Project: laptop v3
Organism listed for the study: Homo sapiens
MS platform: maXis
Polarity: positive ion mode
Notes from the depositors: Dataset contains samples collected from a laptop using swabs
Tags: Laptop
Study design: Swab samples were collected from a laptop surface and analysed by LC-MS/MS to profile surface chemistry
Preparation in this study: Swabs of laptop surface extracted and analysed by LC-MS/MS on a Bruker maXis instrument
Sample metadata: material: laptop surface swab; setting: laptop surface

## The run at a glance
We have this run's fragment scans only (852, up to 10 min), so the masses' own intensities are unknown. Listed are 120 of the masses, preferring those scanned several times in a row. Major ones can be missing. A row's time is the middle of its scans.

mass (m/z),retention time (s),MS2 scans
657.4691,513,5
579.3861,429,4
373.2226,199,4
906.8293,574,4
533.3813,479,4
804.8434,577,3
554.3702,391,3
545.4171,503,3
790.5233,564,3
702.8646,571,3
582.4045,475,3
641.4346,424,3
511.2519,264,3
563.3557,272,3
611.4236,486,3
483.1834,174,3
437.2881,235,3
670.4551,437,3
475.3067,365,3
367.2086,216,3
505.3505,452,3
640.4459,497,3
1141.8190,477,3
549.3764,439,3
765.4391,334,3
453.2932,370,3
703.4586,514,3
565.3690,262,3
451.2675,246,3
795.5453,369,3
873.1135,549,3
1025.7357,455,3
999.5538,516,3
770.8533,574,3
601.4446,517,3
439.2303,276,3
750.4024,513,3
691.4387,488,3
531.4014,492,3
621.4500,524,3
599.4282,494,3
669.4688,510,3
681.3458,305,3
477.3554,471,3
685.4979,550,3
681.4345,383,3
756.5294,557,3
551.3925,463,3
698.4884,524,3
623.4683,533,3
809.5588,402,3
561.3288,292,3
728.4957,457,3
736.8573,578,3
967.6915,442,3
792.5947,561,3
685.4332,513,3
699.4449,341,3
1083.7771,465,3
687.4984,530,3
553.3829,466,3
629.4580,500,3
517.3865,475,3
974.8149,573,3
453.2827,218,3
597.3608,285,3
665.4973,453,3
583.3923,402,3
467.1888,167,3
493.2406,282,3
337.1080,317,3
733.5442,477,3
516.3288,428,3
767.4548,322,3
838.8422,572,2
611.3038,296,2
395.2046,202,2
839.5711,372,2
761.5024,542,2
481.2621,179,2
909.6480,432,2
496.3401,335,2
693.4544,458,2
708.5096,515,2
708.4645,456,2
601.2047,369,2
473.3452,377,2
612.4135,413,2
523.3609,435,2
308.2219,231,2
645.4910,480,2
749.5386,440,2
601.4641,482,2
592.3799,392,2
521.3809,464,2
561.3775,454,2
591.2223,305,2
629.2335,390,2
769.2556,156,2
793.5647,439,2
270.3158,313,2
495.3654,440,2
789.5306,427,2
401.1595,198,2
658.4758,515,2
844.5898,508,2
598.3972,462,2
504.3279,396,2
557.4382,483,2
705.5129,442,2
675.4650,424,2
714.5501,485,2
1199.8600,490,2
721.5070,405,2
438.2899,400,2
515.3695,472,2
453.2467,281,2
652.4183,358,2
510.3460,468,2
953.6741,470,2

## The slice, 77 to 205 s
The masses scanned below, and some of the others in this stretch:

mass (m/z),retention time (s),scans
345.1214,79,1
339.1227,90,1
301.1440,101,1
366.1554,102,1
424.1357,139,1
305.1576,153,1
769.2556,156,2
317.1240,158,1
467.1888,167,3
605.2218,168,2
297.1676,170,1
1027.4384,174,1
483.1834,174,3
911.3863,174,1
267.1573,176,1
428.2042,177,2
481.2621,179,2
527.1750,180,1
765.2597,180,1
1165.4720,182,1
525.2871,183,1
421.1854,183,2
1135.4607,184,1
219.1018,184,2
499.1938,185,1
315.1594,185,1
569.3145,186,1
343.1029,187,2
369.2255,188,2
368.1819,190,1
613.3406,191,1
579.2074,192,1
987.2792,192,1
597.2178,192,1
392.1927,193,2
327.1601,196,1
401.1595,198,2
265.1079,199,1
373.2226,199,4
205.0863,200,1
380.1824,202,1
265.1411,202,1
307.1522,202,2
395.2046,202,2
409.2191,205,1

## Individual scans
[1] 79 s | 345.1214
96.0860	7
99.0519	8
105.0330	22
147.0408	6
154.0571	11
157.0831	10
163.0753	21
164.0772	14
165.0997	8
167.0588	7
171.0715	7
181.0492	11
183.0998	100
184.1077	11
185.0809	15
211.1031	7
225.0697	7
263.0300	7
No formula scored well. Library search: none.

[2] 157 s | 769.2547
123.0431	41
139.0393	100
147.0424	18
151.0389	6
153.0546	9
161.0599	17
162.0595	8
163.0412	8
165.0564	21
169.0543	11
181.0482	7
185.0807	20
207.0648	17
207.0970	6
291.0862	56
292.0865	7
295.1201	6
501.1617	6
Tentative composition C35H45O19+.
Peak formulas, by exact mass:
  m/z 123.0431 C7H7O2+
  m/z 139.0393 C7H7O3+
  m/z 151.0389 C8H7O3+
  m/z 153.0546 C8H9O3+
  m/z 161.0599 C10H9O2+
  m/z 185.0807 C9H13O4+
  m/z 207.0648 C11H11O4+
  m/z 291.0862 C15H15O6+
  m/z 501.1617 C22H29O13+

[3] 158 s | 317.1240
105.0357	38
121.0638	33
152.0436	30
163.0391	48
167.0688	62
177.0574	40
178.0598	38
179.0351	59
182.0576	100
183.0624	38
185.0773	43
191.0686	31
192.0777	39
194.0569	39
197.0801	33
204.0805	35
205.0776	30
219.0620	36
Tentative composition C14H21O8+. This scan alone may not settle the call. Much of the strong signal is not assigned to this ion.

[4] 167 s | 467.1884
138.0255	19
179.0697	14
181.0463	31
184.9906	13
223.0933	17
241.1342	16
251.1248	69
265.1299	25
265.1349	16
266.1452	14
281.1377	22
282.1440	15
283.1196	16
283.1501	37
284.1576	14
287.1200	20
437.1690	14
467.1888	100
Tentative composition C21H32NaO10+. This ion alone may not settle the call.

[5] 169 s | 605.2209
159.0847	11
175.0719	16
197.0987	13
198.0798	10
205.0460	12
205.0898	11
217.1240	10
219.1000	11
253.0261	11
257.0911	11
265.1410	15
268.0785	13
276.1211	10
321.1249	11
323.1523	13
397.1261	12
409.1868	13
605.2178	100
Tentative composition C28H38NaO13+. This scan alone may not settle the call.

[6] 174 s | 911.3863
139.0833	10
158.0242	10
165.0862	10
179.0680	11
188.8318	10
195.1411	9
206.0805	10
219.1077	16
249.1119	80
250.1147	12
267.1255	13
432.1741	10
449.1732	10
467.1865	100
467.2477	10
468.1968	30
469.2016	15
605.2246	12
[2M+Na]+ of C21H32O10; a weak lead is dihydrophaseic acid 4-O-glucoside, CC(C=CC1(O)C2(C)COC1(C)CC(OC1OC(CO)C(O)C(O)C1O)C2)=CC(=O)O or something close to it. This ion alone may not settle the call.
Peak formulas, by exact mass:
  m/z 179.0680 C8H12NaO3+
  m/z 249.1119 C14H17O4+

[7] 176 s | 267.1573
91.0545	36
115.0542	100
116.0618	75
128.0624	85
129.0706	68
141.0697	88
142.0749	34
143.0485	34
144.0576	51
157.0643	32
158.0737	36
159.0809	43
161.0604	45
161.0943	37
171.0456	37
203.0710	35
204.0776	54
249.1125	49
Tentative composition C15H23O4+. This scan alone may not settle the call.

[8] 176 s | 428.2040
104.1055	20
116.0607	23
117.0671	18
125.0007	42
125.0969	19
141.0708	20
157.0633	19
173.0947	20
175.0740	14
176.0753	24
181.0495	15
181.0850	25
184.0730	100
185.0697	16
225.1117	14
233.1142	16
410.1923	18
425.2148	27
Tentatively the lipid LPC 9:1;O2 (C17H34NO9P, [M+H]+).
Peak formulas, by exact mass:
  m/z 125.0007 C2H6O4P+
  m/z 125.0969 C8H13O+
  m/z 141.0708 C11H9+
  m/z 157.0633 C4H14O4P+
  m/z 181.0495 C9H9O4+
  m/z 181.0850 C10H13O3+
  m/z 184.0730 C5H15NO4P+
  m/z 225.1117 C12H17O4+
  m/z 410.1923 C17H33NO8P+ (H2O lost)

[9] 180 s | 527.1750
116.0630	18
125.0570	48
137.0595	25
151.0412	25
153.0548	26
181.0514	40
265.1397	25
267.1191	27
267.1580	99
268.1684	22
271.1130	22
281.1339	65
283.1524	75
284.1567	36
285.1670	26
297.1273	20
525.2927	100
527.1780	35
No formula scored well. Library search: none.

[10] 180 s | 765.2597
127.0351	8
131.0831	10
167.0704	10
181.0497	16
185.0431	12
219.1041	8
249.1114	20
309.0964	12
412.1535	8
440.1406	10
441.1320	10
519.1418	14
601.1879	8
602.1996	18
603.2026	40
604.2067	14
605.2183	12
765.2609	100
[M+Na]+ of C34H46O18; a weak lead is Eleutheroside E, COc1cc(C2OCC3C(c4cc(OC)c(OC5OC(CO)C(O)C(O)C5O)c(OC)c4)OCC23)cc(OC)c1OC1OC(CO)C(O)C(O)C1O or something close to it.
Peak formulas, by exact mass:
  m/z 167.0704 C9H11O3+
  m/z 181.0497 C9H9O4+
  m/z 185.0431 C6H10NaO5+
  m/z 249.1114 C14H17O4+
  m/z 309.0964 C15H17O7+
  m/z 601.1879 C28H34NaO13+
  m/z 603.2026 C28H36NaO13+
  m/z 605.2183 C28H38NaO13+
  m/z 765.2609 precursor

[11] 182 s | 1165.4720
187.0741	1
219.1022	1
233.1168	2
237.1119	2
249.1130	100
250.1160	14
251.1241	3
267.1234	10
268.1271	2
The ion is C56H77O26+. Likely class: Lignan glycosides.
Peak formulas, by exact mass:
  m/z 249.1130 C14H17O4+
  m/z 267.1234 C14H19O5+

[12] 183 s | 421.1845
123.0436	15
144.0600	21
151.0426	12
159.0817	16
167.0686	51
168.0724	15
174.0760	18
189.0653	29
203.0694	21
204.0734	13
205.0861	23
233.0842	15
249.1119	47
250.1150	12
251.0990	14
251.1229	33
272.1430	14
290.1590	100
Tentative composition C22H29O8+. This scan alone may not settle the call. Much of the strong signal is not assigned to this ion.

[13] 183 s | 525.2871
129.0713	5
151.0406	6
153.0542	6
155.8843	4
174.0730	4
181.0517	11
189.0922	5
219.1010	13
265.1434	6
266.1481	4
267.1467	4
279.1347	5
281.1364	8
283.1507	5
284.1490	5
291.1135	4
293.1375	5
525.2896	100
No formula scored well. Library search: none.

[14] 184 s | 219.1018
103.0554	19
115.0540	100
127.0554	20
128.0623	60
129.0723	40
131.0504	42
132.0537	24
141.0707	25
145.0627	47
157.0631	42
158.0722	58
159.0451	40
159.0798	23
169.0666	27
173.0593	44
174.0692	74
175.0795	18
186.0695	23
The ion is C13H15O3+. This scan alone may not settle the call.

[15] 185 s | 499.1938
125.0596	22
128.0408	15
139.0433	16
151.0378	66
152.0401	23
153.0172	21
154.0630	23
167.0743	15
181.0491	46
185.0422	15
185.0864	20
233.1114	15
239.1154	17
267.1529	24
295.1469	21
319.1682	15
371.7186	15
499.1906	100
Tentative composition C25H32NaO9+. This ion alone may not settle the call.

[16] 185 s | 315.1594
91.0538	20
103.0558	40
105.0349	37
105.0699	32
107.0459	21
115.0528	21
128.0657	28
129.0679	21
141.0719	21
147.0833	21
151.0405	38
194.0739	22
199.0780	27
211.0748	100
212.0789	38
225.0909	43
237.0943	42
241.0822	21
The ion is C19H23O4+. This scan alone may not settle the call. Much of the strong signal is not assigned to this ion.

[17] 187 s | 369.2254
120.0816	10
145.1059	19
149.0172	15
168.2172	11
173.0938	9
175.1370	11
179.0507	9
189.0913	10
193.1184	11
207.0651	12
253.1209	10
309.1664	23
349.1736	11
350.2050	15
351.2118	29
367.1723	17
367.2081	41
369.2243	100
Small ions: 120.0816 C8H10N+. Possible markers: 120.0816 (phenylalanine immonium). No formula scored well. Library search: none.

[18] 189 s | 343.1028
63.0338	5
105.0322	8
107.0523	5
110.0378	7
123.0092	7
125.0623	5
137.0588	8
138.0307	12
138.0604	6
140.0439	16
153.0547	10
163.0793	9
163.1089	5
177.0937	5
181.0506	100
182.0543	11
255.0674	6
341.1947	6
The ion is C15H19O9+.
Peak formulas, by exact mass:
  m/z 137.0588 C8H9O2+
  m/z 138.0307 C7H6O3+•
  m/z 153.0547 C8H9O3+
  m/z 181.0506 C9H9O4+

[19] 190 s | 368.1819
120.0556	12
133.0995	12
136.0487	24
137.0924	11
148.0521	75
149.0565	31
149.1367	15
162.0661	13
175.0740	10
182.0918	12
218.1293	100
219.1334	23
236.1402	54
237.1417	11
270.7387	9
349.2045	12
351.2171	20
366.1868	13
Tentative composition C17H26N3O6+.
Peak formulas, by exact mass:
  m/z 120.0556 C6H6N3+
  m/z 137.0924 C4H13N2O3+
  m/z 148.0521 C9H8O2+•
  m/z 162.0661 C8H8N3O+
  m/z 175.0740 C9H9N3O+•
  m/z 182.0918 C8H12N3O2+
  m/z 218.1293 C12H16N3O+
  m/z 236.1402 C12H18N3O2+

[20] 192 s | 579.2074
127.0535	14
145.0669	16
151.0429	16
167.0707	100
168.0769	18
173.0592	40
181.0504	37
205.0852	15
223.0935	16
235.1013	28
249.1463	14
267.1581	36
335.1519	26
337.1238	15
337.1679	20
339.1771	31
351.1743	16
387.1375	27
Tentative composition C28H35O13+. This scan alone may not settle the call.

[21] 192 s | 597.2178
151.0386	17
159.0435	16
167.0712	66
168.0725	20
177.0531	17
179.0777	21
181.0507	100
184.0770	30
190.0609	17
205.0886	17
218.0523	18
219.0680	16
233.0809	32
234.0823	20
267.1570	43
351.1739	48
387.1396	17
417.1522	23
The ion is C28H37O14+. This scan alone may not settle the call.

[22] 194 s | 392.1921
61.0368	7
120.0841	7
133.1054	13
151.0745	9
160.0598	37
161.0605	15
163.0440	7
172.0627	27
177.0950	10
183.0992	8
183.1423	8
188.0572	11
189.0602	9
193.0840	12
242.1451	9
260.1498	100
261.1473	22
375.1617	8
Tentative composition C18H26N5O5+.
Peak formulas, by exact mass:
  m/z 151.0745 C9H11O2+
  m/z 160.0598 C6H10NO4+
  m/z 188.0572 C8H6N5O+
  m/z 193.0840 C9H11N3O2+•
  m/z 242.1451 C6H20N5O5+

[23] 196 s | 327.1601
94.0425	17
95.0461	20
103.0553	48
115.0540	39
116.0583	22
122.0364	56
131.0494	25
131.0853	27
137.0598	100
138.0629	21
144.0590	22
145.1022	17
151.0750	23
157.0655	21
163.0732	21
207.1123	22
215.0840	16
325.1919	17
Ion C20H23O4+, likely [M+H]+ of C20H22O4; structure open.

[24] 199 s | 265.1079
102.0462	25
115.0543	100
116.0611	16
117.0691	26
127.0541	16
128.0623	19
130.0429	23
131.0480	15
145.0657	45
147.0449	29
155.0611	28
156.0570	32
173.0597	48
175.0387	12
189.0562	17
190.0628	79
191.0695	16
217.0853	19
Ion C14H17O5+, likely [M+H]+ of C14H16O5; structure open.
Peak formulas, by exact mass:
  m/z 102.0462 C8H6+•
  m/z 115.0543 C9H7+
  m/z 116.0611 C9H8+•
  m/z 117.0691 C9H9+
  m/z 127.0541 C10H7+
  m/z 128.0623 C10H8+•
  m/z 131.0480 C9H7O+
  m/z 145.0657 C10H9O+
  m/z 147.0449 C9H7O2+
  m/z 156.0570 C11H8O+•
  m/z 173.0597 C11H9O2+ (C3H8O3 lost)
  m/z 175.0387 C10H7O3+ (C4H10O2 lost)
  m/z 190.0628 C11H10O3+•
  m/z 191.0695 C11H11O3+ (C3H6O2 lost)
  m/z 217.0853 C13H13O3+ (CH4O2 lost)
Possible structures for C14H16O5 [M+H]+ (probability):
  COC(=O)C=CC=Cc1cc(OC)c(O)c(OC)c1 (0.10)
  none of these (0.90)

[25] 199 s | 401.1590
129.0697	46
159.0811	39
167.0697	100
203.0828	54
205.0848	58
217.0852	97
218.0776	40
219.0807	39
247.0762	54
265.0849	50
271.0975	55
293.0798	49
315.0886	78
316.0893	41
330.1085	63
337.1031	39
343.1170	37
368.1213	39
The ion is C22H25O7+.
Peak formulas, by exact mass:
  m/z 129.0697 C10H9+
  m/z 159.0811 C11H11O+
  m/z 167.0697 C9H11O3+
  m/z 205.0848 C12H13O3+
  m/z 217.0852 C13H13O3+
  m/z 219.0807 C16H11O+
  m/z 265.0849 C17H13O3+
  m/z 271.0975 C16H15O4+
  m/z 330.1085 C18H18O6+•
  m/z 343.1170 C19H19O6+ (C3H6O lost)

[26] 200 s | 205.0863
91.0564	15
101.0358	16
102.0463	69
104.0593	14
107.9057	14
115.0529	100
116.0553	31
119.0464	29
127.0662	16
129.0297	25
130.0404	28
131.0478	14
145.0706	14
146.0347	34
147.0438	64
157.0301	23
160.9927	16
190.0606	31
Ion C12H13O3+, likely [M+H]+ of C12H12O3; structure open.

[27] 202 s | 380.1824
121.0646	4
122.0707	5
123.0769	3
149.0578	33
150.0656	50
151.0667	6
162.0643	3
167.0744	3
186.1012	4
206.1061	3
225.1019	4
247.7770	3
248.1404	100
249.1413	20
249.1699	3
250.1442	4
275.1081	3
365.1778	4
Likely CCCCCC(=O)Cc1cnc2ccn(C3OC(CO)C(O)C3O)c(=O)n12 (C18H25N3O6, [M+H]+). Likely class: Pyrimidine nucleosides.
Peak formulas, by exact mass:
  m/z 122.0707 C6H8N3+
  m/z 149.0578 C7H7N3O+•
  m/z 150.0656 C7H8N3O+
Possible structures for C18H25N3O6 [M+H]+ (probability):
  CCCCCC(=O)Cc1cnc2ccn(C3OC(CO)C(O)C3O)c(=O)n12 (0.73)
  none of these (0.27)

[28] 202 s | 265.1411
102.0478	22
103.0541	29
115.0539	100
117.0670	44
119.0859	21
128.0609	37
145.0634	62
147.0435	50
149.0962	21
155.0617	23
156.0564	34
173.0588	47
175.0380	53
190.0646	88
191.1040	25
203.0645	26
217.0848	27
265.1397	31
No formula scored well. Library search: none.

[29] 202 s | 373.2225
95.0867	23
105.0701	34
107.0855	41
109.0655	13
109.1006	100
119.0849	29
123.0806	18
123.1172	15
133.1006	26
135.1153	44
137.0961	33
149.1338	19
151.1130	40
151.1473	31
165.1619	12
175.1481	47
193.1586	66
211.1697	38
Ion C19H33O7+, likely [M+H]+ of C19H32O7; structure open. Likely class: Fatty Acyls.
Peak formulas, by exact mass:
  m/z 105.0701 C8H9+
  m/z 107.0855 C8H11+
  m/z 109.0655 C7H9O+
  m/z 109.1006 C8H13+
  m/z 119.0849 C9H11+
  m/z 123.0806 C8H11O+
  m/z 123.1172 C9H15+
  m/z 133.1006 C10H13+
  m/z 137.0961 C9H13O+
  m/z 151.1473 C11H19+
  m/z 175.1481 C13H19+
  m/z 193.1586 C13H21O+
  m/z 211.1697 C13H23O2+
Possible structures for C19H32O7 [M+H]+ (probability):
  CC1=CC(=O)CC(C)(C)C1CCC(C)OC1OC(CO)C(O)C(O)C1O (0.12)
  none of these (0.88)

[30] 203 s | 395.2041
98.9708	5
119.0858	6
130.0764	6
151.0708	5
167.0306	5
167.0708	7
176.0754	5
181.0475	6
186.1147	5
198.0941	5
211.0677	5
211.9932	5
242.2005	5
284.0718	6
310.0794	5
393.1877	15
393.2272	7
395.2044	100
Comes out with scan 29, and the two masses fit one molecule, C19H32O7, as [M+H]+ there and [M+Na]+ here. The ion is then C19H32NaO7+.

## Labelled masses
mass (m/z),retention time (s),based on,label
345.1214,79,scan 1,unassigned
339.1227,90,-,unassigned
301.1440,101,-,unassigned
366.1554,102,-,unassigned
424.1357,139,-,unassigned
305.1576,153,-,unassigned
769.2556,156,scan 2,tentatively C35H45O19+
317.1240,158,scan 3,tentatively C14H21O8+ (the spectrum may be mixed)
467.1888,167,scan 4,tentatively C21H32NaO10+
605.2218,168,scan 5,tentatively C28H38NaO13+
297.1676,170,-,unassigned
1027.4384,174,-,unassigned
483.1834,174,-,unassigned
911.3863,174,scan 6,"tentatively dihydrophaseic acid 4-O-glucoside or an isomer, C21H32O10 [2M+Na]+"
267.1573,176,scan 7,tentatively C15H23O4+
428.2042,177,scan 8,"tentatively LPC 9:1;O2, C17H34NO9P [M+H]+"
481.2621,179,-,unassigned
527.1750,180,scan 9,unassigned
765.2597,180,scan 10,"tentatively Eleutheroside E or an isomer, C34H46O18 [M+Na]+"
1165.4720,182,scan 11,C56H77O26+
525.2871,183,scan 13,unassigned
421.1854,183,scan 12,tentatively C22H29O8+ (the spectrum may be mixed)
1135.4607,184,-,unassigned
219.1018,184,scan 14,probably C13H15O3+
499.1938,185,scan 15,tentatively C25H32NaO9+
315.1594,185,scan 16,probably C19H23O4+ (the spectrum may be mixed)
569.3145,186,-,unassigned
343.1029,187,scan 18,C15H19O9+
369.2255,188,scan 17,unassigned
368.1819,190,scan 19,tentatively C17H26N3O6+
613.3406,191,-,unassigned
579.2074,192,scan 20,tentatively C28H35O13+
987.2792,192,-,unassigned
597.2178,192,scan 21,probably C28H37O14+
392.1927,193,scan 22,tentatively C18H26N5O5+
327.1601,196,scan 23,probably C20H22O4 [M+H]+
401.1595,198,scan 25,C22H25O7+
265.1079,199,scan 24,probably C14H16O5 [M+H]+
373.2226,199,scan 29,probably C19H32O7 [M+H]+
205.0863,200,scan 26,probably C12H12O3 [M+H]+
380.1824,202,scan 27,"likely CCCCCC(=O)Cc1cnc2ccn(C3OC(CO)C(O)C3O)c(=O)n12, C18H25N3O6 [M+H]+"
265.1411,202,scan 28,unassigned
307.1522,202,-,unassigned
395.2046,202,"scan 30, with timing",probably [M+Na]+ of the molecule that gives 373.2226 (C19H32O7)
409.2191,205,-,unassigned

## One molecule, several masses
- At 199 s, 2 masses probably come from one molecule, C19H32O7: 373.2226 [M+H]+ and 395.2046 [M+Na]+.